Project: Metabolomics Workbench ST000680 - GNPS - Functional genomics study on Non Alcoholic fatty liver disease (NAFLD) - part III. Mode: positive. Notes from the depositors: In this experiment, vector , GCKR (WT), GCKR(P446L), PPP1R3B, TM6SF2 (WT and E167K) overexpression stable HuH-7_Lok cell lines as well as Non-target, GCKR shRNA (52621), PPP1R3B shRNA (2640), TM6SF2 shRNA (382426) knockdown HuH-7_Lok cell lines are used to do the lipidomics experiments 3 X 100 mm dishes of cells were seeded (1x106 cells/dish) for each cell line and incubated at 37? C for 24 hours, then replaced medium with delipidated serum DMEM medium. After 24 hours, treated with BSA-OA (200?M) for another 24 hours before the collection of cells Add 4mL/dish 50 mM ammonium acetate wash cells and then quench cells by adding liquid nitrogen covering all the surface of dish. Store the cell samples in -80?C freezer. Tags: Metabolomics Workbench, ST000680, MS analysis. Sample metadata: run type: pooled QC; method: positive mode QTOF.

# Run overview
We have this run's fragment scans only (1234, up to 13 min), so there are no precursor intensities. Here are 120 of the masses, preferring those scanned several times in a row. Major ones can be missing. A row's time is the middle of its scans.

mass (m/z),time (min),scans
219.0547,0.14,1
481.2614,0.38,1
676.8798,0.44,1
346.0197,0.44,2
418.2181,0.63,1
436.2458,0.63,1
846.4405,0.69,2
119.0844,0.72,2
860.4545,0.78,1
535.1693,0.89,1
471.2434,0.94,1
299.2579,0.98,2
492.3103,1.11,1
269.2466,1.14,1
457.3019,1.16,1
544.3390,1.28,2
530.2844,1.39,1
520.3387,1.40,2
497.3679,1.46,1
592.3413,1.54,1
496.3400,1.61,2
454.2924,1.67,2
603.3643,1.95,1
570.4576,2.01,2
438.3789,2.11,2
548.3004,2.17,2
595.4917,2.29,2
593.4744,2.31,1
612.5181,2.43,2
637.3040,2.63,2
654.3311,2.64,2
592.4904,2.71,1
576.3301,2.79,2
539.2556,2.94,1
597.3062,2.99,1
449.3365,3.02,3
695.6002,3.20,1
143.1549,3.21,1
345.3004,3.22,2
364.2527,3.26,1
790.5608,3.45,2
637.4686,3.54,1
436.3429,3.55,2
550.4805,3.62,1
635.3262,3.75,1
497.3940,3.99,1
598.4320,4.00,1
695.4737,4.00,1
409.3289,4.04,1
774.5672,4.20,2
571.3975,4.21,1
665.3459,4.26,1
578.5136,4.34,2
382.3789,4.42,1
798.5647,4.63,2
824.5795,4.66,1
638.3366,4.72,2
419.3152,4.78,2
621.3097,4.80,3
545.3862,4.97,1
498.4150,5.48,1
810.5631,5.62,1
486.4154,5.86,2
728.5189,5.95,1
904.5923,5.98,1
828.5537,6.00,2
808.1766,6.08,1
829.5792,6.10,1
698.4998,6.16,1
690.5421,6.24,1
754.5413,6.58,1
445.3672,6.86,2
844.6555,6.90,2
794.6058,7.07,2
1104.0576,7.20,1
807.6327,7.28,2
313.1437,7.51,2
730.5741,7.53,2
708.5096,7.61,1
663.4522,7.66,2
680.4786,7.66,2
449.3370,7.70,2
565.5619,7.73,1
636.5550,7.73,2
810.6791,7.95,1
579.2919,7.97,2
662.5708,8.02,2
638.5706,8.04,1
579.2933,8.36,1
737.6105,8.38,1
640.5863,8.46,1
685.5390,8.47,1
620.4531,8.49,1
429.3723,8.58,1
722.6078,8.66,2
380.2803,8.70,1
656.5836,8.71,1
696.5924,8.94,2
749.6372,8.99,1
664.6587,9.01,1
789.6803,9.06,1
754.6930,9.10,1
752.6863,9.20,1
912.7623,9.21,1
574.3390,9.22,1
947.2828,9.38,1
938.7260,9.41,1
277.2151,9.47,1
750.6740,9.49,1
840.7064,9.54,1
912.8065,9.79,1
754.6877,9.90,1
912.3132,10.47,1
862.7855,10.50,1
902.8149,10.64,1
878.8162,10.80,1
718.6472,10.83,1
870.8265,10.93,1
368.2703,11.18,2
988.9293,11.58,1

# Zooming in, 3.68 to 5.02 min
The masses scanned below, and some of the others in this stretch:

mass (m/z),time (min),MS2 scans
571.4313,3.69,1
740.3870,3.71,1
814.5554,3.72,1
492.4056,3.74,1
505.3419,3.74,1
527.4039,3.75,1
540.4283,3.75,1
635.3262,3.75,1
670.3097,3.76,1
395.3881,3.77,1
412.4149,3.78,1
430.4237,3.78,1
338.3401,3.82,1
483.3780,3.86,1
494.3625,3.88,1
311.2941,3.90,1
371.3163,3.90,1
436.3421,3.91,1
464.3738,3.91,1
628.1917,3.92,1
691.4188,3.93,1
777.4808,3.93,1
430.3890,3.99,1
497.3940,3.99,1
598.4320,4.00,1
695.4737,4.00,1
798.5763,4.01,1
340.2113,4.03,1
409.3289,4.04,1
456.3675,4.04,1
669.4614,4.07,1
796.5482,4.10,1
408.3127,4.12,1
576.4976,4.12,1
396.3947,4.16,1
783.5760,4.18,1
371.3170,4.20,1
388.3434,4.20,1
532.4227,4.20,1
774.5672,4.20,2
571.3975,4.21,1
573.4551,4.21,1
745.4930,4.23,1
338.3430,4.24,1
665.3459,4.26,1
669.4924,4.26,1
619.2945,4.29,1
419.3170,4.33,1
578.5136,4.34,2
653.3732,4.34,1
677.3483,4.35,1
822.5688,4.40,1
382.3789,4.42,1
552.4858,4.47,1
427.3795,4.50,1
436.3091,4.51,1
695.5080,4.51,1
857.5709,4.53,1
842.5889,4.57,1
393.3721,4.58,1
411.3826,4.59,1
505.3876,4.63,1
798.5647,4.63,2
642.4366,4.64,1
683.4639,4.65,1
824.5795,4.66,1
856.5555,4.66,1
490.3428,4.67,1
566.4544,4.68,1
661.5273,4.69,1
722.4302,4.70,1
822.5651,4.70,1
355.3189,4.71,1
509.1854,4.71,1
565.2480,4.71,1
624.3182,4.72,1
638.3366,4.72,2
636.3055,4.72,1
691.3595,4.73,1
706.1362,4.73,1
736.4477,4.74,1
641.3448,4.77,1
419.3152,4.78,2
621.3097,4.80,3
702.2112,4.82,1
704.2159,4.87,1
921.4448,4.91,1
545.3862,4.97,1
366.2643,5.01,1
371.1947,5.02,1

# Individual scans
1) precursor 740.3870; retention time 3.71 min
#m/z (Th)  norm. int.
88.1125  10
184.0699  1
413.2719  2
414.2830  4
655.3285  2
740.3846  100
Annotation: Low-mass fragments fit 88.1125 C5H14N+. Formula candidates: C37H58NO14+ 0.08. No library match.

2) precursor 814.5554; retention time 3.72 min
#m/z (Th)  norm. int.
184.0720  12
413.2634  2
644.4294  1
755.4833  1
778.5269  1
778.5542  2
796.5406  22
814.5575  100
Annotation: Assigned product ions: 755.4833 C41H72O10P+, 644.4294 C34H63NO8P+. Ion formula probably C44H81NO10P+.

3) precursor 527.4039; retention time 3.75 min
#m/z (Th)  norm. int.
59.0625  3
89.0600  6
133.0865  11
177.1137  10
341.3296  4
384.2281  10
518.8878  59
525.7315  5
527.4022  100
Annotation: Low-mass fragments fit 133.0865 C6H13O3+, 89.0600 C4H9O2+. No formula scored well. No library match.

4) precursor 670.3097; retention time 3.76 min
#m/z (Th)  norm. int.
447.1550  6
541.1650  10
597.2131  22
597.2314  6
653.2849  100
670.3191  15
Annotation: Losses from the precursor: NH3 to 653.2849. Formula candidates: C35H45FN3O9+ 0.10. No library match.

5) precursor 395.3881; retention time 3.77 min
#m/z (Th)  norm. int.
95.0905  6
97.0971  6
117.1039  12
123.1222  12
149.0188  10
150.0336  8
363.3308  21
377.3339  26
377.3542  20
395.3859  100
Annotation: Ion formula probably C26H51O2+. This ion alone may not settle the call.

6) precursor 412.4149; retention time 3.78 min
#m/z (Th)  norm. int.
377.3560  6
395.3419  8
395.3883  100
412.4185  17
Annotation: Losses from the precursor: NH3 to 395.3883. Ion formula probably C26H54NO2+. This ion alone may not settle the call. Estimated probability 0.58.

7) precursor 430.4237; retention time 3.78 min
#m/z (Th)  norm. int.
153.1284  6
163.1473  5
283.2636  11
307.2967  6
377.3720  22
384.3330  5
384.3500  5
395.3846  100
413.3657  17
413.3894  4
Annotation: Ion formula probably C26H56NO3+. A better scan would help confirm this.

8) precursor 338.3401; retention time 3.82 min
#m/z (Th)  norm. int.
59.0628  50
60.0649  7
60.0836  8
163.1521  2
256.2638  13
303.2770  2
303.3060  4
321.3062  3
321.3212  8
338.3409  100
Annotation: Ion formula C22H44NO+; adduct and structure open. A better scan would help confirm this.

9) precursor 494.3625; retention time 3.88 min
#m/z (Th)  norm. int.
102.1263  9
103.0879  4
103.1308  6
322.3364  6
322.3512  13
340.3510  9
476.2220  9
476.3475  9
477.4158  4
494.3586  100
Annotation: Ion formula probably C25H53NO6P+. A better scan would help confirm this.

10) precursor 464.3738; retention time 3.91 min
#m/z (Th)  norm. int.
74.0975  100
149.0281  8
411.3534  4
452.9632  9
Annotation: Ion formula probably C28H50NO4+. A better scan would help confirm this.

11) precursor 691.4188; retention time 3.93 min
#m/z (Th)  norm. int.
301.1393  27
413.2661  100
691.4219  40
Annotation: Ion formula probably C40H60NaO8+. Estimated probability 0.65.

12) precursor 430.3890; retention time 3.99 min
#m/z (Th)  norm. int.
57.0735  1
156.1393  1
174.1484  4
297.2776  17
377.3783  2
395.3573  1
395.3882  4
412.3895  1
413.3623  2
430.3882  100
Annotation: Losses from the precursor: NH3 to 413.3623. Ion formula probably C25H52NO4+. A better scan would help confirm this. Estimated probability 0.69.

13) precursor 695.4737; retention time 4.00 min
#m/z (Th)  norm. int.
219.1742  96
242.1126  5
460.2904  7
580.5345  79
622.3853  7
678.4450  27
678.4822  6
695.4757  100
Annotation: Losses from the precursor: NH3 to 678.4450. Peaks explained: 678.4450 C40H60N3O6+, 622.3853 C36H52N3O6+, 219.1742 C15H23O+. Ion formula probably C40H63N4O6+. Estimated probability 0.67.

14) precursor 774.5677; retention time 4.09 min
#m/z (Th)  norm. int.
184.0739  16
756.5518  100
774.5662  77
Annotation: Peaks explained: 756.5518 C42H79NO8P+, 184.0739 C5H15NO4P+. Probably PC 34:2;O, C42H80NO9P, as [M+H]+. Estimated probability 0.75.

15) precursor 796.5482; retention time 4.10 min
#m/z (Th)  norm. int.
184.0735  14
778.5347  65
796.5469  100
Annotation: Losses from the precursor: H2O to 778.5347. Assigned product ions: 778.5347 C44H77NO8P+, 184.0735 C5H15NO4P+. Ion C44H79NO9P+, likely [M+H]+ of C44H78NO9P; structure open. Estimated probability 0.82. Class: Glycerophospholipids.

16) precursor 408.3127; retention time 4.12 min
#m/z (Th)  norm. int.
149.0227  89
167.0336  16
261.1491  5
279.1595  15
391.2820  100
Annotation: Fragments: 391.2820 C24H39O4+, 279.1595 C16H23O4+, 167.0336 C8H7O4+, 149.0227 C8H5O3+. Ion C24H42NO4+, likely [M+NH4]+ of C24H38O4; structure open. Estimated probability 0.87.

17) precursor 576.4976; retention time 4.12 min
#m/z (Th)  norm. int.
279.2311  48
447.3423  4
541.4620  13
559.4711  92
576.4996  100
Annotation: Fragment formulas: 559.4711 C36H63O4+, 541.4620 C36H61O3+, 279.2311 C18H31O2+. Ion C36H66NO4+, likely [M+NH4]+ of C36H62O4; structure open. Estimated probability 0.98.

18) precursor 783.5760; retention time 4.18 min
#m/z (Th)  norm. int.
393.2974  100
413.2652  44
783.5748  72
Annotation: Ion formula probably C46H80NaO8+. A better scan would help confirm this. Estimated probability 0.72.

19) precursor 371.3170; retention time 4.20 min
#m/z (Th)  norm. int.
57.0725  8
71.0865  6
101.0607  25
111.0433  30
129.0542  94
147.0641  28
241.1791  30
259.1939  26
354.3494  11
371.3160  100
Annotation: Assigned product ions: 129.0542 C6H9O3+, 111.0433 C6H7O2+. C22H42O4, seen as [M+H]+. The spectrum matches Di(2-ethylhexyl) adipate, CCCCC(CC)COC(=O)CCCCC(=O)OCC(CC)CCCC (MSI level 2). Compound class: Fatty Acyls.

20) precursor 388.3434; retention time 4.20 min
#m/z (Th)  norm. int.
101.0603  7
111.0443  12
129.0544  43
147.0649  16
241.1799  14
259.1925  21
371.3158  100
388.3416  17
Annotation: Comes out with scan 19, and the two masses fit one molecule, C22H42O4, as [M+H]+ there and [M+NH4]+ here. Losses from the precursor: NH3 to 371.3158. Assigned ions: 371.3158 C22H43O4+, 147.0649 C6H11O4+, 129.0544 C6H9O3+. Likely Di(2-ethylhexyl) adipate, CCCCC(CC)COC(=O)CCCCC(=O)OCC(CC)CCCC (C22H42O4, [M+NH4]+). Estimated probability 0.85. Class: Fatty Acyls.
Possible structures for C22H42O4 [M+NH4]+ (probability):
- Di(2-ethylhexyl) adipate, CCCCC(CC)COC(=O)CCCCC(=O)OCC(CC)CCCC: 0.85
- Dioctyl adipate, CCCCCCCCOC(=O)CCCCC(=O)OCCCCCCCC: 0.07
- none of these: 0.08

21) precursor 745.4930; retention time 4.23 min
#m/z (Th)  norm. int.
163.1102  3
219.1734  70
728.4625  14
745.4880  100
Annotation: Tentatively CC(C)(C)c1cc(Cn2c(=O)n(Cc3cc(C(C)(C)C)c(O)c(C(C)(C)C)c3)c(=O)n(Cc3cc(C(C)(C)C)c(O)c(C(C)(C)C)c3)c2=O)ccc1O (C44H61N3O6, [M+NH4]+). Estimated probability 0.67. Class: Benzene and substituted derivatives.
Possible structures for C44H61N3O6 [M+NH4]+ (probability):
- CC(C)(C)c1cc(Cn2c(=O)n(Cc3cc(C(C)(C)C)c(O)c(C(C)(C)C)c3)c(=O)n(Cc3cc(C(C)(C)C)c(O)c(C(C)(C)C)c3)c2=O)ccc1O: 0.67
- none of these: 0.33

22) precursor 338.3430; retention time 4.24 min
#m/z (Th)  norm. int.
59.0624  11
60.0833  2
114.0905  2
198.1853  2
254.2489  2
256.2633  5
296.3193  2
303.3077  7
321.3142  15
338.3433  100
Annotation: Ion formula probably C22H44NO+. Estimated probability 0.56.

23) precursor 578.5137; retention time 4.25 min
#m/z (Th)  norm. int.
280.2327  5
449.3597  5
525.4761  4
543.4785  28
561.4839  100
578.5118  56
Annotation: Losses from the precursor: H2O + NH3 to 543.4785. Formula candidates: C36H68NO4+ 0.92. Top candidate: [M+NH4]+ of C36H64O4. If C36H68NO4+: fragment formulas: 561.4839 C36H65O4+, 543.4785 C36H63O3+. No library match.

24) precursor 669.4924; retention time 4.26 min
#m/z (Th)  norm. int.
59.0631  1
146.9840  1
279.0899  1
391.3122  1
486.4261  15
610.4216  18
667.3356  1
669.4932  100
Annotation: Fragment formulas: 610.4216 C32H62NNaO6P+, 486.4261 C30H57NNaO2+, 146.9840 C4H4O4P+. Ion C35H71N2NaO6P+, likely [M+Na]+ of C35H71N2O6P; structure open. Estimated probability 0.83. Class: Sphingolipids.

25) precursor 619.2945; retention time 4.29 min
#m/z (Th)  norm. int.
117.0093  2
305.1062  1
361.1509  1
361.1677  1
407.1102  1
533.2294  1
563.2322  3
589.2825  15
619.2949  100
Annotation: Losses from the precursor: CH2O to 589.2825, C4H8 to 563.2322. No formula scored well. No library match.

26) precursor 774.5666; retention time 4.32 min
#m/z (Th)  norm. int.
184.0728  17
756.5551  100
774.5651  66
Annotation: Losses from the precursor: H2O to 756.5551. Fragments: 756.5551 C42H79NO8P+, 184.0728 C5H15NO4P+. Probably PC 34:2;O, C42H80NO9P, as [M+H]+. Estimated probability 0.75.

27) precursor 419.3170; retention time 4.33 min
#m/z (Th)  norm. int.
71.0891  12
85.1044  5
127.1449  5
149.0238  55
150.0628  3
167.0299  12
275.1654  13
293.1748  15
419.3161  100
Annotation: Ion C26H43O4+, likely [M+H]+ of C26H42O4; structure open. Estimated probability 0.82. Class: Benzene and substituted derivatives. A better scan would help confirm this.

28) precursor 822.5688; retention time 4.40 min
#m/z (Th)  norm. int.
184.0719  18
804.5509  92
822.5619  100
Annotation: Probably PC 38:6;O, C46H80NO9P, as [M+H]+. Estimated probability 0.83.

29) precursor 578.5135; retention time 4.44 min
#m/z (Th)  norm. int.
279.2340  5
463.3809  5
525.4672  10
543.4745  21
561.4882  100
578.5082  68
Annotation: Losses from the precursor: NH3 to 561.4882, H2O + NH3 to 543.4745. Formula candidates: C36H68NO4+ 0.92. Top candidate: [M+NH4]+ of C36H64O4. If C36H68NO4+: fragment formulas: 561.4882 C36H65O4+, 543.4745 C36H63O3+. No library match.

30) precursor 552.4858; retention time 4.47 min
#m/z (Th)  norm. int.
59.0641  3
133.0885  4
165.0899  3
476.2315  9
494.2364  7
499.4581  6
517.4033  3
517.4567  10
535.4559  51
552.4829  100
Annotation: Fragment formulas: 535.4559 C30H63O7+, 165.0899 C10H13O2+. [M+NH4]+ of C30H62O7; a weak lead is CCCCCCCCCCCCCCCCCCOCCOCCOCCOCCOCCOCCO or something close to it. Estimated probability 0.66.

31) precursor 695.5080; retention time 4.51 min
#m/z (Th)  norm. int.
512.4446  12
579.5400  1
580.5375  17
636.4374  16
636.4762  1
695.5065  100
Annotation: Ion formula C37H73N2NaO6P+; adduct and structure open. Estimated probability 0.98. Class: Sphingolipids.

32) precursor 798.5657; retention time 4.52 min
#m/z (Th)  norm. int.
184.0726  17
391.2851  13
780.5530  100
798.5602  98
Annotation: Assigned product ions: 780.5530 C44H79NO8P+, 184.0726 C5H15NO4P+. Ion C44H81NO9P+, likely [M+H]+ of C44H80NO9P; structure open. Estimated probability 0.91. Class: Glycerophospholipids.

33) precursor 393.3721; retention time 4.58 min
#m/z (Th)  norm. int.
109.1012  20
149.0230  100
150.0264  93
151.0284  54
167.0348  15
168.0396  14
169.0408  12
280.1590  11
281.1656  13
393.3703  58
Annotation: Ion formula probably C26H49O2+. This ion alone may not settle the call.

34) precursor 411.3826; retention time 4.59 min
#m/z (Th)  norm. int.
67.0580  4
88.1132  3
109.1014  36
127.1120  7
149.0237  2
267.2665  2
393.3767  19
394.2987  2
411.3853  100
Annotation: Low-mass fragments fit 127.1120 C8H15O+, 109.1014 C8H13+. No formula scored well. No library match.

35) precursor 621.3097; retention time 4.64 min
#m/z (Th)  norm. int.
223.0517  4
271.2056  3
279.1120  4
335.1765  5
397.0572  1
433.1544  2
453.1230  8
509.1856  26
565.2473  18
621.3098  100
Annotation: Fragment formulas: 565.2473 C29H43O7P2+, 509.1856 C25H35O7P2+. Ion C33H51O7P2+, likely [M+H]+ of C33H50O7P2; structure open. Estimated probability 0.93. Class: Benzene and substituted derivatives.

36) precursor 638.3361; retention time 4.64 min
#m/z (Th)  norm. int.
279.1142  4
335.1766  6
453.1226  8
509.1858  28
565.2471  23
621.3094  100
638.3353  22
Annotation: Comes out with scan 35, and together they fit one molecule, C33H50O7P2, as [M+H]+ there and [M+NH4]+ here. The ion is then C33H54NO7P2+.
Possible structures for C33H50O7P2 [M+NH4]+ (probability):
- CC(C)(C)c1ccc(OP2OCC3(CO2)COP(=O)(Oc2ccc(C(C)(C)C)cc2C(C)(C)C)OC3)c(C(C)(C)C)c1: 0.39
- none of these: 0.61

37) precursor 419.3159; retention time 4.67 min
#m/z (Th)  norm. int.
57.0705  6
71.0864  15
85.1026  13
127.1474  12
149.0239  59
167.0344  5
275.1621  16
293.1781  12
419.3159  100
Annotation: Ion formula probably C26H43O4+. The call may need more than this one scan. Estimated probability 0.76.

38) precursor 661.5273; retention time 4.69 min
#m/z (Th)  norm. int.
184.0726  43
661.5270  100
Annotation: Ion C36H74N2O6P+, likely [M+H]+ of C36H73N2O6P; structure open. Estimated probability 0.99. Class: Sphingolipids.

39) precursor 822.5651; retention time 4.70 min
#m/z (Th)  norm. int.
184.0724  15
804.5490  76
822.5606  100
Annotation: Fragments: 804.5490 C46H79NO8P+, 184.0724 C5H15NO4P+. Probably PC 38:6;O, C46H80NO9P, as [M+H]+. Estimated probability 0.83.

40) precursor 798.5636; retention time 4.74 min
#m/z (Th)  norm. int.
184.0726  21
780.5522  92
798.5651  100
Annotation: Losses from the precursor: H2O to 780.5522. Assigned ions: 780.5522 C44H79NO8P+, 184.0726 C5H15NO4P+. A weak lead: PC 36:4;O, C44H80NO9P, [M+H]+. Estimated probability 0.59.

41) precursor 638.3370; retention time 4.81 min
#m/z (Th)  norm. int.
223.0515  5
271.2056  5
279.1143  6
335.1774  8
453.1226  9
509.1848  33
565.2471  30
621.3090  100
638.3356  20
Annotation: Appears at about the same time as scan 35, and together they fit one molecule, C33H50O7P2, as [M+H]+ there and [M+NH4]+ here. The ion is then C33H54NO7P2+.
Possible structures for C33H50O7P2 [M+NH4]+ (probability):
- CC(C)(C)c1ccc(OP2OCC3(CO2)COP(=O)(Oc2ccc(C(C)(C)C)cc2C(C)(C)C)OC3)c(C(C)(C)C)c1: 0.39
- none of these: 0.61

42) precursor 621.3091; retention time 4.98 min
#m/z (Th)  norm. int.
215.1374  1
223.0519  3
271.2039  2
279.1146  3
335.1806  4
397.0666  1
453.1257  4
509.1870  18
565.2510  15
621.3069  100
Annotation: Assigned product ions: 509.1870 C25H35O7P2+, 335.1806 C26H23+. Ion C33H51O7P2+, likely [M+H]+ of C33H50O7P2; structure open. Estimated probability 0.92. Class: Benzene and substituted derivatives.

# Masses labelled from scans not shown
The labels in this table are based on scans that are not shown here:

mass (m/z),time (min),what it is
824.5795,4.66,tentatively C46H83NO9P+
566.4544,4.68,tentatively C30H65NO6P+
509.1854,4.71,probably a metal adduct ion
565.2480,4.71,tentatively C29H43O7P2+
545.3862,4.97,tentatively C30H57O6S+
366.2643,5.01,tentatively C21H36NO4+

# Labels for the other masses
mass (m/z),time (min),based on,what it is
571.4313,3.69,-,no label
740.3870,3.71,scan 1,no label
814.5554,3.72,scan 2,tentatively C44H81NO10P+
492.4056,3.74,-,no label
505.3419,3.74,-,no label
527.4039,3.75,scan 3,no label
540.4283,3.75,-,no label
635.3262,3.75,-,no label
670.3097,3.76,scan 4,no label
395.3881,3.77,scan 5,tentatively C26H51O2+
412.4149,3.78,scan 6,tentatively C26H54NO2+
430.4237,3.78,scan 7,tentatively C26H56NO3+
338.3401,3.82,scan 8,probably C22H44NO+
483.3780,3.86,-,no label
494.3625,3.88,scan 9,tentatively C25H53NO6P+
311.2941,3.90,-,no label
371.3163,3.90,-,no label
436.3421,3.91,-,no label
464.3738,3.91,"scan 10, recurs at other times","tentatively C28H50NO4+ (perhaps background, or a peak's tail)"
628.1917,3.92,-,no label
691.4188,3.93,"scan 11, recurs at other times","tentatively C40H60NaO8+ (perhaps background, or a peak's tail)"
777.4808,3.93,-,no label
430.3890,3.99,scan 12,tentatively C25H52NO4+
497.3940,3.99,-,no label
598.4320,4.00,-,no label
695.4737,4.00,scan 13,tentatively C40H63N4O6+
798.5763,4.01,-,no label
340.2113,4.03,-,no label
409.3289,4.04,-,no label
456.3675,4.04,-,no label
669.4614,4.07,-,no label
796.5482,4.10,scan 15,probably C44H78NO9P [M+H]+
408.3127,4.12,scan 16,probably C24H38O4 [M+NH4]+
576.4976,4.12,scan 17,probably C36H62O4 [M+NH4]+
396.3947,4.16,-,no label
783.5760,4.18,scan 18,tentatively C46H80NaO8+
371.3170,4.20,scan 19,"putatively Di(2-ethylhexyl) adipate, C22H42O4 [M+H]+, usually a lab contaminant"
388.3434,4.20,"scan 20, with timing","probably [M+NH4]+ of the molecule that gives 371.3170 (putatively Di(2-ethylhexyl) adipate), usually a lab contaminant"
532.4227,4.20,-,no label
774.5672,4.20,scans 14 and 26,"likely PC 34:2;O, C42H80NO9P [M+H]+"
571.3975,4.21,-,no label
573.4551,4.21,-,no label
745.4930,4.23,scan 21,"tentatively CC(C)(C)c1cc(Cn2c(=O)n(Cc3cc(C(C)(C)C)c(O)c(C(C)(C)C)c3)c(=O)n(Cc3cc(C(C)(C)C)c(O)c(C(C)(C)C)c3)c2=O)ccc1O, C44H61N3O6 [M+NH4]+, usually a lab contaminant"
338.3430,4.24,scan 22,tentatively C22H44NO+
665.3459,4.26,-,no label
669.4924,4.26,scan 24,probably C35H71N2O6P [M+Na]+
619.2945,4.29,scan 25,no label
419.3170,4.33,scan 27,probably C26H42O4 [M+H]+
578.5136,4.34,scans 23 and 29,no label
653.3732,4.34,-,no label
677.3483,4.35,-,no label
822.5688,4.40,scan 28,"likely PC 38:6;O, C46H80NO9P [M+H]+"
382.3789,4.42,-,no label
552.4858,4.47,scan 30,"tentatively CCCCCCCCCCCCCCCCCCOCCOCCOCCOCCOCCOCCO or an isomer, C30H62O7 [M+NH4]+, usually a lab contaminant"
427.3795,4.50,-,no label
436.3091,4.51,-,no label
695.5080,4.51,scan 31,C37H73N2NaO6P+
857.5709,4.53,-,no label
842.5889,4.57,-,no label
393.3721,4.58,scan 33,tentatively C26H49O2+
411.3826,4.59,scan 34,no label
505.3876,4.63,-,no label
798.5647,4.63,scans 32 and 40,"tentatively PC 36:4;O, C44H80NO9P [M+H]+"
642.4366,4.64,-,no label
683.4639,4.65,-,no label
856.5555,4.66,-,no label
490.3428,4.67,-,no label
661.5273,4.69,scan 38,probably C36H73N2O6P [M+H]+
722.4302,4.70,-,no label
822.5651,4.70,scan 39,"likely PC 38:6;O, C46H80NO9P [M+H]+"
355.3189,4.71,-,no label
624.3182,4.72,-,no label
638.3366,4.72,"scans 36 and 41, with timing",probably [M+NH4]+ of the molecule that gives 621.3097 (C33H50O7P2)
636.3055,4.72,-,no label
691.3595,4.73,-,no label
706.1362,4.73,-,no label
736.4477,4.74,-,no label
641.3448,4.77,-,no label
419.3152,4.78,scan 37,tentatively C26H43O4+
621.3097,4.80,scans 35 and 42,probably C33H50O7P2 [M+H]+
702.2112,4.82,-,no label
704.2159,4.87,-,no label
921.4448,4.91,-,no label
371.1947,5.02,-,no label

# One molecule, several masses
- At 4.20 min, 2 masses probably come from one molecule, putatively Di(2-ethylhexyl) adipate (C22H42O4), usually a lab contaminant: 371.3170 [M+H]+ and 388.3434 [M+NH4]+.
- At 4.80 min, 2 masses probably come from one molecule, C33H50O7P2: 621.3097 [M+H]+ and 638.3366 [M+NH4]+.